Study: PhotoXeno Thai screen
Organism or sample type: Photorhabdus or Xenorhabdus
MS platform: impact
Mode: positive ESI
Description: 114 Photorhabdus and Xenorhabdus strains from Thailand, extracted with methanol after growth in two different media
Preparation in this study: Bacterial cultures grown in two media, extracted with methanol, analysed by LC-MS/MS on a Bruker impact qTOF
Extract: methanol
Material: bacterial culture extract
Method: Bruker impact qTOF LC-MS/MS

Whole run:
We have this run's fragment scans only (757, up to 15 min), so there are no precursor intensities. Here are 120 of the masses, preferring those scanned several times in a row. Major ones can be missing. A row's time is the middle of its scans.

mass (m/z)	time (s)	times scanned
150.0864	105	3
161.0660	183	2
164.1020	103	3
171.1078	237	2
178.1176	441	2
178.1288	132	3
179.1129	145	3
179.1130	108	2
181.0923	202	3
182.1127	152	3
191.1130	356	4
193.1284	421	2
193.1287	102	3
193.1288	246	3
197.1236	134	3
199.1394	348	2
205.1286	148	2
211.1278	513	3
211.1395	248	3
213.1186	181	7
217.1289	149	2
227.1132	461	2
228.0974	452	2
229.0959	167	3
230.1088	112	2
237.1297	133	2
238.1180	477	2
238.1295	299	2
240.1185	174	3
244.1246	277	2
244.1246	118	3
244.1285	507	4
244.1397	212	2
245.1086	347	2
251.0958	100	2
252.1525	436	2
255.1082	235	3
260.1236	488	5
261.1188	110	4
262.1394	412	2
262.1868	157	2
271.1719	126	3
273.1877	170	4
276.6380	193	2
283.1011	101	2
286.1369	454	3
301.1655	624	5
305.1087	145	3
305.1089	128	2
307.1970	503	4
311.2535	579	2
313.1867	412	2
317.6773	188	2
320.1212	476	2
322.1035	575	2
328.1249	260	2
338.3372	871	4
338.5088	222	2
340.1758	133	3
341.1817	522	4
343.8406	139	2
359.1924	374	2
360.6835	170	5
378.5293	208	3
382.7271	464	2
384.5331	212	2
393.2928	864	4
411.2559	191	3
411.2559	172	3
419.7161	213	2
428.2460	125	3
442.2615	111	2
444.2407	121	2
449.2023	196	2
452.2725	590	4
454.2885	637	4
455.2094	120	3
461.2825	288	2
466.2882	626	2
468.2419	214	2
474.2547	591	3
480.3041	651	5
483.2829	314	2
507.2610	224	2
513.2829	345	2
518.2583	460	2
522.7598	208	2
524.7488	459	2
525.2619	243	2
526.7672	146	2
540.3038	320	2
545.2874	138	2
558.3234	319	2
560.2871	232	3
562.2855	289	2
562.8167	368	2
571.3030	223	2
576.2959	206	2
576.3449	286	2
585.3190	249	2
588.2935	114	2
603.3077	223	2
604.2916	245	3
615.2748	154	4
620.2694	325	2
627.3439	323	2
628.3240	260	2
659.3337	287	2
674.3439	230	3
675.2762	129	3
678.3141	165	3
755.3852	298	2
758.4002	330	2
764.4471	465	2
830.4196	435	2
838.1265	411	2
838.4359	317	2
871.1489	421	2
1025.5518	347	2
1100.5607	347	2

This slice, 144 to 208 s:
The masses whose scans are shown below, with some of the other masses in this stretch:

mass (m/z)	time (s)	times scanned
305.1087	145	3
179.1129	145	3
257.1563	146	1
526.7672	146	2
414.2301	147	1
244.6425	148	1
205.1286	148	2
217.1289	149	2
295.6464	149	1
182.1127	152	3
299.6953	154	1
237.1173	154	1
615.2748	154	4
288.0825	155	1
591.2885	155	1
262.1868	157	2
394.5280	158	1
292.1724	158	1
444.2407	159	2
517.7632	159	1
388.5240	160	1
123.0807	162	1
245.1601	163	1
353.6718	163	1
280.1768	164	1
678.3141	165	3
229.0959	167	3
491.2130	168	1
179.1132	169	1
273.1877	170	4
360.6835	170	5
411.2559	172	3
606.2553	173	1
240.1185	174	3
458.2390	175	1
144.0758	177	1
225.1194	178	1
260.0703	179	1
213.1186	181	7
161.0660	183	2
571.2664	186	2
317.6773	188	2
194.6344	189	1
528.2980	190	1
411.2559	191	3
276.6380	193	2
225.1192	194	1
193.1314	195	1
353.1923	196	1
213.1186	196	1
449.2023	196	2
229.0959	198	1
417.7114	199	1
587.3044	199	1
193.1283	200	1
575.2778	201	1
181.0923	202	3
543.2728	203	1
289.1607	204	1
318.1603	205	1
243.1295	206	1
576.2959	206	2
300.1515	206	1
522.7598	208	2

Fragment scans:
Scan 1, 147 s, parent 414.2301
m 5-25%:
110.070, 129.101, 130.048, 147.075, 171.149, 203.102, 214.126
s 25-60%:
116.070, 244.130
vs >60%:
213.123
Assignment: Likely formula C18H31N5O6 ([M+H]+, ion C18H32N5O6+). Likely class: Polypeptides.
Fragment ions: 110.070 C5H8N3+ | 116.070 C5H10NO2+ | 129.101 C6H13N2O+ | 130.048 C5H8NO3+ | 147.075 C5H11N2O3+ | 171.149 C9H19N2O+ | 203.102 C8H15N2O4+ | 213.123 C10H17N2O3+

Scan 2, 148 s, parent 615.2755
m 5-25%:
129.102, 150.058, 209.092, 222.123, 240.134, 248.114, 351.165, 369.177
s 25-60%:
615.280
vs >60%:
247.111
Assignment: Likely formula C26H42N6O9S ([M+H]+, ion C26H43N6O9S+). Likely class: Polypeptides.
Fragment ions: 129.102 C6H13N2O+ | 150.058 C5H12NO2S+ | 615.280 C26H43N6O9S+ (precursor)
Possible structures for C26H42N6O9S [M+H]+ (probability): CSCCC(NC(=O)C1CCCN1C(=O)C(CCC(=O)O)NC(=O)C(CCCCN)NC(=O)C1CCC(=O)N1)C(=O)O (in silico) 23% | not listed 77%

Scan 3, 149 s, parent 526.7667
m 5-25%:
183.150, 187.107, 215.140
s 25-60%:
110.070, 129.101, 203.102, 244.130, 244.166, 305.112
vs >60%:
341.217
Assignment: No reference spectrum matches. No formula scored well.

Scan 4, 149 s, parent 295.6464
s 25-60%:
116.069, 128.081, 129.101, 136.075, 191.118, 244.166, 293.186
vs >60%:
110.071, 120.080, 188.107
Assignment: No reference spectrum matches. No formula scored well.

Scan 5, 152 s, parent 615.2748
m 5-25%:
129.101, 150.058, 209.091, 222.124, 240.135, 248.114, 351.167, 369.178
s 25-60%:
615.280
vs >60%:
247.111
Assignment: Likely formula C26H42N6O9S ([M+H]+, ion C26H43N6O9S+). Likely class: Polypeptides.
Fragment ions: 129.101 C6H13N2O+ | 150.058 C5H12NO2S+ | 209.091 C10H13N2O3+ | 615.280 C26H43N6O9S+ (precursor)
Possible structures for C26H42N6O9S [M+H]+ (probability): CSCCC(NC(=O)C1CCCN1C(=O)C(CCC(=O)O)NC(=O)C(CCCCN)NC(=O)C1CCC(=O)N1)C(=O)O (in silico) 23% | not listed 77%

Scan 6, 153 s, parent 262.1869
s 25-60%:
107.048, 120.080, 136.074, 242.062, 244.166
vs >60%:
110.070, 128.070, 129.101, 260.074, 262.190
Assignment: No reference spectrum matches. No formula scored well.

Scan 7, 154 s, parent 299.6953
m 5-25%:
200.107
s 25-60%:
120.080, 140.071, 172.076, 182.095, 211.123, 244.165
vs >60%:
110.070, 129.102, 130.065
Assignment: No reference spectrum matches. No formula scored well.

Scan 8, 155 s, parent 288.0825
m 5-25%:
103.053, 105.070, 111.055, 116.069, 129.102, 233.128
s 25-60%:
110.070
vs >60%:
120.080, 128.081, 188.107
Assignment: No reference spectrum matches. Formula candidates: C15H14NO5+, score 0.15. Small ions: 116.069 C5H10NO2+, 111.055 C5H7N2O+.

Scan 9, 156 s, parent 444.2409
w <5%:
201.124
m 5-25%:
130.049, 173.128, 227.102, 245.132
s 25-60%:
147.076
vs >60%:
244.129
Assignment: Likely formula C19H33N5O7 ([M+H]+, ion C19H34N5O7+).
Fragment ions: 130.049 C5H8NO3+ | 147.076 C5H11N2O3+ | 173.128 C8H17N2O2+ | 227.102 C10H15N2O4+ | 244.129 C10H18N3O4+
Possible structures for C19H33N5O7 [M+H]+ (probability): CCC(C)C(NC(=O)C(N)CO)C(=O)N1CCCC1C(=O)NC(CCC(N)=O)C(=O)O (in silico) 13% | CC(C)CC(NC(=O)C(N)CO)C(=O)N1CCCC1C(=O)NC(CCC(N)=O)C(=O)O (in silico) 6% | not listed 81%

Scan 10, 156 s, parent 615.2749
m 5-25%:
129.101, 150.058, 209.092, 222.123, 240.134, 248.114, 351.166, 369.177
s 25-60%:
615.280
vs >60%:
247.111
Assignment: Likely formula C26H42N6O9S ([M+H]+, ion C26H43N6O9S+). Likely class: Polypeptides.
Fragment ions: 129.101 C6H13N2O+ | 150.058 C5H12NO2S+ | 615.280 C26H43N6O9S+ (precursor)
Possible structures for C26H42N6O9S [M+H]+ (probability): CSCCC(NC(=O)C1CCCN1C(=O)C(CCC(=O)O)NC(=O)C(CCCCN)NC(=O)C1CCC(=O)N1)C(=O)O (in silico) 23% | not listed 77%

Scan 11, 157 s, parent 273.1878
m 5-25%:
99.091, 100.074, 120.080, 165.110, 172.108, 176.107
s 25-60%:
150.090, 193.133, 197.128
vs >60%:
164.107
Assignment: Tentative composition C12H25N4O3+. A better scan would help confirm this.
Fragment ions: 99.091 C5H11N2+ | 100.074 C5H10NO+ | 150.090 C9H12NO+ | 164.107 C10H14NO+ | 176.107 C11H14NO+ | 193.133 C11H17N2O+ | 197.128 C10H17N2O2+ loss of C2H8N2O

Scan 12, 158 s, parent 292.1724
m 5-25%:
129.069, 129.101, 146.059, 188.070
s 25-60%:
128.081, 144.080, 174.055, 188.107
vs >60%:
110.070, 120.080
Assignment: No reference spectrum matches. Formula candidates: C13H26NO6+, score 0.30.

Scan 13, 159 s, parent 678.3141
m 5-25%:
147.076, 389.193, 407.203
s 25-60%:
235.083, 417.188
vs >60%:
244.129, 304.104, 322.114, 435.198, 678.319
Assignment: Tentative composition C29H44N9O10+.
Fragment ions: 147.076 C5H11N2O3+ | 678.319 C29H44N9O10+ (precursor)

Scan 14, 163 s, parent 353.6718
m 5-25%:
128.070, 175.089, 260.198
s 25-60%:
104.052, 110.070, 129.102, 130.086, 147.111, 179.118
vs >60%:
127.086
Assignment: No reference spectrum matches. No formula scored well.

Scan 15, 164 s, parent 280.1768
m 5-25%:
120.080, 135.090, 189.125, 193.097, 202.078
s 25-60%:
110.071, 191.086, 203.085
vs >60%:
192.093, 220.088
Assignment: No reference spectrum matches. No formula scored well.

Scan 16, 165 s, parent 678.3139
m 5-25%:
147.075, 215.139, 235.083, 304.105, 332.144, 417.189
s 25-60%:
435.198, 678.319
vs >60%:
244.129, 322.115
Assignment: Tentative composition C29H44N9O10+.
Fragment ions: 147.075 C5H11N2O3+ | 215.139 C10H19N2O3+ | 678.319 C29H44N9O10+ (precursor)

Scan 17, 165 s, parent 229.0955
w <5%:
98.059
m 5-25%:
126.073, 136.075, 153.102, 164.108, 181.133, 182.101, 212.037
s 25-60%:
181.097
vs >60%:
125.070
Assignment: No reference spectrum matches. Formula candidates: C13H13N2O2+, score 0.51. If C13H13N2O2+: fragment formulas: 136.075 C8H10NO+, 125.070 C6H9N2O+, 98.059 C5H8NO+.

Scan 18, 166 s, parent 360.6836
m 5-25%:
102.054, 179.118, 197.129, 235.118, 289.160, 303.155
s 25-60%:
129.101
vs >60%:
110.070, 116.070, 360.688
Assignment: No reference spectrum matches. No formula scored well. Small ions: 116.070 C5H10NO2+, 102.054 C4H8NO2+.

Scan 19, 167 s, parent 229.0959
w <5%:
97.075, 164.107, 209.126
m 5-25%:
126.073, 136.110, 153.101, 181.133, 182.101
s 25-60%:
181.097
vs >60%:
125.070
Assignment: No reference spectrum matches. Formula candidates: C13H13N2O2+, score 0.44.

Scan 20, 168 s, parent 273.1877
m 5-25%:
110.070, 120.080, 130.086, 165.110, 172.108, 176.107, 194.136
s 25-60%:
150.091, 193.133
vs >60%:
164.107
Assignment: Tentative composition C12H25N4O3+. A better scan would help confirm this.
Fragment ions: 110.070 C5H8N3+ | 130.086 C6H12NO2+ | 150.091 C9H12NO+ | 164.107 C10H14NO+ | 172.108 C7H14N3O2+ | 176.107 C11H14NO+ | 193.133 C11H17N2O+

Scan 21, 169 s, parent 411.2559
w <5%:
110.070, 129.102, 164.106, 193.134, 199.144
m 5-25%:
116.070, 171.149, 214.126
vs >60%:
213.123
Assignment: [M+H]+ of C20H34N4O5; probably CC(C)C(N)C(=O)NC(C(=O)N1CCCC1C(=O)N1CCCC1C(=O)O)C(C)C or a near isomer. Likely class: Polypeptides.
Fragment ions: 116.070 C5H10NO2+ | 171.149 C9H19N2O+ | 213.123 C10H17N2O3+

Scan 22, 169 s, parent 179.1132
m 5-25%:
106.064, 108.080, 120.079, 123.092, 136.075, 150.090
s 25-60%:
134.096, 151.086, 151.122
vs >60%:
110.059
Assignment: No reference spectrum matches. No formula scored well.

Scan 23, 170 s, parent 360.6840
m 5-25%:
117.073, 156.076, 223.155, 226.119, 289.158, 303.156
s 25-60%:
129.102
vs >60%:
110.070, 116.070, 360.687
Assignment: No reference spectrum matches. No formula scored well. Small ions: 116.070 C5H10NO2+.

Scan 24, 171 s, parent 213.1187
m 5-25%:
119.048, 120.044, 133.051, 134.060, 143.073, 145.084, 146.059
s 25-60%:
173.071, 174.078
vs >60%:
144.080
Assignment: Tentative composition C5H17N4O5+. Possibly formed in the source. Much of the strong signal is not assigned to this ion.

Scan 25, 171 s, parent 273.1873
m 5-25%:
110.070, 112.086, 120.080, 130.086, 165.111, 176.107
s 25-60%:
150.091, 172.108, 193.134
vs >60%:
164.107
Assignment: Tentative composition C12H25N4O3+. A better scan would help confirm this.
Fragment ions: 110.070 C5H8N3+ | 112.086 C5H10N3+ | 130.086 C6H12NO2+ | 150.091 C9H12NO+ | 164.107 C10H14NO+ | 172.108 C7H14N3O2+ | 176.107 C11H14NO+ | 193.134 C11H17N2O+

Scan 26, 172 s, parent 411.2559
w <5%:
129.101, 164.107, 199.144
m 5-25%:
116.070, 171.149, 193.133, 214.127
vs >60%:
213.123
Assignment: [M+H]+ of C20H34N4O5; probably CC(C)C(N)C(=O)NC(C(=O)N1CCCC1C(=O)N1CCCC1C(=O)O)C(C)C or a near isomer. Likely class: Polypeptides.
Fragment ions: 116.070 C5H10NO2+ | 164.107 C10H14NO+ | 171.149 C9H19N2O+ | 193.133 C11H17N2O+ | 213.123 C10H17N2O3+

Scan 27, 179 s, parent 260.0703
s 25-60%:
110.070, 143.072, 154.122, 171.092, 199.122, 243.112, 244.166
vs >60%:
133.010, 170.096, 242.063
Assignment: Likely formula C14H13NO2S ([M+H]+, ion C14H14NO2S+). A better scan would help confirm this.
Fragment ions: 133.010 C8H5S+ | 170.096 C12H12N+ loss of C2H2O2S | 242.063 C14H12NOS+ loss of H2O
Possible structures for C14H13NO2S [M+H]+ (probability): O=C(O)c1nc(CC2CC2)sc1-c1ccccc1 46% | O=C(O)c1sc(CC2CC2)nc1-c1ccccc1 6% | CC1CC1c1nc(-c2ccccc2)c(C(=O)O)s1 6% | not listed 42%

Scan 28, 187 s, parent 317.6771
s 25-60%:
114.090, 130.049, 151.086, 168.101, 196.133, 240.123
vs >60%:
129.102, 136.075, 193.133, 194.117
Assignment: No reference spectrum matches. No formula scored well.

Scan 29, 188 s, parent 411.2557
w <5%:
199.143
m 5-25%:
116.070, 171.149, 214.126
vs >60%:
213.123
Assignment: [M+H]+ of C20H34N4O5; probably CC(C)C(N)C(=O)NC(C(=O)N1CCCC1C(=O)N1CCCC1C(=O)O)C(C)C or a near isomer.
Fragment ions: 116.070 C5H10NO2+ | 171.149 C9H19N2O+ | 213.123 C10H17N2O3+

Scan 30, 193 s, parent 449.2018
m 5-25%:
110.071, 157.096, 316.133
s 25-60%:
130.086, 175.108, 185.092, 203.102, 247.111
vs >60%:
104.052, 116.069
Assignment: Tentatively CSCCC(NC(=O)C(NC(=O)C(N)C(C)O)C(C)O)C(=O)N1CCCC1C(=O)O or a related isomer (C18H32N4O7S, [M+H]+). Likely class: Carboxylic acids and derivatives.
Fragment ions: 104.052 C4H10NS+ | 110.071 C5H8N3+ | 116.069 C5H10NO2+ | 130.086 C6H12NO2+ | 157.096 C7H13N2O2+ | 175.108 C7H15N2O3+ | 185.092 C8H13N2O3+ | 203.102 C8H15N2O4+ | 316.133 C13H22N3O4S+

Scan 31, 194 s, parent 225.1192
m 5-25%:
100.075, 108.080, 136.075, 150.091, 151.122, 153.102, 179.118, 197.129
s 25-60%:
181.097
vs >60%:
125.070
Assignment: Composition C11H17N2O3+; not identified further. A better scan would help confirm this.
Fragment ions: 100.075 C5H10NO+ | 108.080 C7H10N+ | 125.070 C6H9N2O+ | 136.075 C8H10NO+ loss of C3H7NO2 | 150.091 C9H12NO+ loss of C2H5NO2 | 151.122 C9H15N2+ loss of C2H2O3 | 153.102 C8H13N2O+ loss of C3H4O2 | 179.118 C10H15N2O+ loss of CH2O2 | 181.097 C9H13N2O2+ loss of C2H4O | 197.129 C10H17N2O2+ loss of CO

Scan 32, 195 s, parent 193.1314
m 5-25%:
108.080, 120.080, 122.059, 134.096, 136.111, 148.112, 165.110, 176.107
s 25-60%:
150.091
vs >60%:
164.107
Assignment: Likely formula C11H16N2O ([M+H]+, ion C11H17N2O+).
Fragment ions: 108.080 C7H10N+ loss of C4H7NO | 122.059 C7H8NO+ loss of C4H9N | 134.096 C9H12N+ loss of C2H5NO | 136.111 C9H14N+ loss of C2H3NO | 148.112 C10H14N+ loss of CH3NO | 150.091 C9H12NO+ loss of C2H5N | 164.107 C10H14NO+ loss of CH3N | 176.107 C11H14NO+ loss of NH3

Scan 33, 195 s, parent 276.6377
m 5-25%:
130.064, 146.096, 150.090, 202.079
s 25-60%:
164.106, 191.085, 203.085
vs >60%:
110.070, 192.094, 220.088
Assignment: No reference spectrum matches. No formula scored well.

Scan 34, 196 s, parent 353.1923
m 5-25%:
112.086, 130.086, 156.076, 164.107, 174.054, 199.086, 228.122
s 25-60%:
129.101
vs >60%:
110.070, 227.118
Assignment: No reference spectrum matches. No formula scored well.

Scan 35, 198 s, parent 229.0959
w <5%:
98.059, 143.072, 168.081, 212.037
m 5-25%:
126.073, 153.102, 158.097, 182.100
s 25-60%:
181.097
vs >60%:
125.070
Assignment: Tentatively cyclo(methionylpropyl), CSCCC1NC(=O)C2CCCN2C1=O or a related isomer (C10H16N2O2S, [M+H]+).
Fragment ions: 125.070 C6H9N2O+ | 153.102 C8H13N2O+ loss of C2H4OS | 181.097 C9H13N2O2+ loss of CH4S

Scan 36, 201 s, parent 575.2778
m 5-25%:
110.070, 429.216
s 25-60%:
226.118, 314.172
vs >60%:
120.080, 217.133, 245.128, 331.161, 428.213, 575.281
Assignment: [M+H]+ of C27H38N6O8; probably NC(=O)CCC(NC(=O)C1CCCN1C(=O)C1CCCN1C(=O)C(N)Cc1ccccc1)C(=O)NC(CO)C(=O)O or a near isomer. Likely class: Polypeptides.
Fragment ions: 110.070 C5H8N3+ | 217.133 C13H17N2O+ | 226.118 C10H16N3O3+ | 575.281 C27H39N6O8+ (precursor)

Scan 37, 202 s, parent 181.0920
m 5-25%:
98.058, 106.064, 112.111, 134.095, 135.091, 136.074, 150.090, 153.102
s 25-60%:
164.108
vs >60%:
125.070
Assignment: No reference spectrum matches. No formula scored well. Small ions: 112.111 C7H14N+.

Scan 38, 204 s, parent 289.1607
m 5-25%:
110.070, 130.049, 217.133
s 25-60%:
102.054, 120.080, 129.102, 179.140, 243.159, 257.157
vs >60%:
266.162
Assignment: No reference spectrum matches. No formula scored well. Small ions: 102.054 C4H8NO2+.

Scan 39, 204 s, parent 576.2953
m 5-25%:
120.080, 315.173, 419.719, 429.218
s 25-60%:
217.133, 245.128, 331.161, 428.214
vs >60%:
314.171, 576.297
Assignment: Tentative composition C28H42N5O8+. A better scan would help confirm this.
Fragment ions: 217.133 C13H17N2O+ | 576.297 C28H42N5O8+ (precursor)

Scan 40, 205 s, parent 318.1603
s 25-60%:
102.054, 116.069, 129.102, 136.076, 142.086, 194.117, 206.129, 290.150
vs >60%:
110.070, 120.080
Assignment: Tentative composition C13H24N3O6+. The call may need more than this one scan.
Fragment ions: 102.054 C4H8NO2+ | 110.070 C5H8N3+ | 116.069 C5H10NO2+ | 129.102 C6H13N2O+ | 136.076 C8H10NO+ | 142.086 C7H12NO2+ | 194.117 C11H16NO2+ | 206.129 C11H16N3O+
Possible structures for C13H23N3O6 [M+H]+ (probability): Val-Glu-Ala, CC(NC(=O)C(CCC(=O)O)NC(=O)C(N)C(C)C)C(=O)O 20% | Val-Ala-Glu, CC(NC(=O)C(N)C(C)C)C(=O)NC(CCC(=O)O)C(=O)O 3% | not listed 77%

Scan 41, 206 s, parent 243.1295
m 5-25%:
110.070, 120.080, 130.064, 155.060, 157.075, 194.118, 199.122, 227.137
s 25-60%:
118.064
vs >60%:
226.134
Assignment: Likely formula C11H18N2O4 ([M+H]+, ion C11H19N2O4+). A better scan would help confirm this.
Fragment ions: 118.064 C8H8N+ | 130.064 C9H8N+ | 155.060 C10H7N2+ | 157.075 C10H9N2+

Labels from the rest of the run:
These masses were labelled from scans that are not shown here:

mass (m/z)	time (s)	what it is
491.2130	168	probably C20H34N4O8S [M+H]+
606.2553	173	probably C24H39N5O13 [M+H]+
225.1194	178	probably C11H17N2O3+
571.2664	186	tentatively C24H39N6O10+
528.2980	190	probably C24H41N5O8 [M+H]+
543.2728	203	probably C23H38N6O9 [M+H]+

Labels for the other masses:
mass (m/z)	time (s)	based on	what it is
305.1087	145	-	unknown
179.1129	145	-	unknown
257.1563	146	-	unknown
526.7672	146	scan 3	unknown
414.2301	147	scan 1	probably C18H31N5O6 [M+H]+
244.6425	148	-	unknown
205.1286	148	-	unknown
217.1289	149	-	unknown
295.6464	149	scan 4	unknown
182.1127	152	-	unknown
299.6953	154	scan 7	unknown
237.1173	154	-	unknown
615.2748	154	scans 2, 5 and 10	probably C26H42N6O9S [M+H]+
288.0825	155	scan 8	unknown
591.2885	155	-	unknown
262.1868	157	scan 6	unknown
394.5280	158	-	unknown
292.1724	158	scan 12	unknown
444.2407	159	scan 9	probably C19H33N5O7 [M+H]+
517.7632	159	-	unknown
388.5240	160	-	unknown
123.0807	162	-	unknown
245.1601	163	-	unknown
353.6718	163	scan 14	unknown
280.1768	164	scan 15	unknown
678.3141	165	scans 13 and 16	tentatively C29H44N9O10+
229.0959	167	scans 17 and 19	unknown
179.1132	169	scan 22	unknown
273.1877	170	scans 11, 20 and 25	tentatively C12H25N4O3+
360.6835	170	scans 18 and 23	unknown
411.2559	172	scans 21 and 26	likely CC(C)C(N)C(=O)NC(C(=O)N1CCCC1C(=O)N1CCCC1C(=O)O)C(C)C or an isomer, C20H34N4O5 [M+H]+
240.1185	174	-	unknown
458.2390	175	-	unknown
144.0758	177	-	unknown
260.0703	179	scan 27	probably C14H13NO2S [M+H]+
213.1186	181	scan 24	tentatively C5H17N4O5+ (the spectrum may be mixed)
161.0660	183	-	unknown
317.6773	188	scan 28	unknown
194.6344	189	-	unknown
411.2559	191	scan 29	likely CC(C)C(N)C(=O)NC(C(=O)N1CCCC1C(=O)N1CCCC1C(=O)O)C(C)C or an isomer, C20H34N4O5 [M+H]+
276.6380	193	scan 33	unknown
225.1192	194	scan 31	probably C11H17N2O3+
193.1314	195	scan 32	probably C11H16N2O [M+H]+
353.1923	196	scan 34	unknown
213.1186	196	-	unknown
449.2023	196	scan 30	tentatively CSCCC(NC(=O)C(NC(=O)C(N)C(C)O)C(C)O)C(=O)N1CCCC1C(=O)O or an isomer, C18H32N4O7S [M+H]+
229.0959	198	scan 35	tentatively cyclo(methionylpropyl) or an isomer, C10H16N2O2S [M+H]+
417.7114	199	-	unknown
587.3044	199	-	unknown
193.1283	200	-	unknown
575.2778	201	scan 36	likely NC(=O)CCC(NC(=O)C1CCCN1C(=O)C1CCCN1C(=O)C(N)Cc1ccccc1)C(=O)NC(CO)C(=O)O or an isomer, C27H38N6O8 [M+H]+
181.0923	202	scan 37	unknown
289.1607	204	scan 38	unknown
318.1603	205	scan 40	tentatively C13H24N3O6+
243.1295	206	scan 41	probably C11H18N2O4 [M+H]+
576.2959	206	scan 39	tentatively C28H42N5O8+
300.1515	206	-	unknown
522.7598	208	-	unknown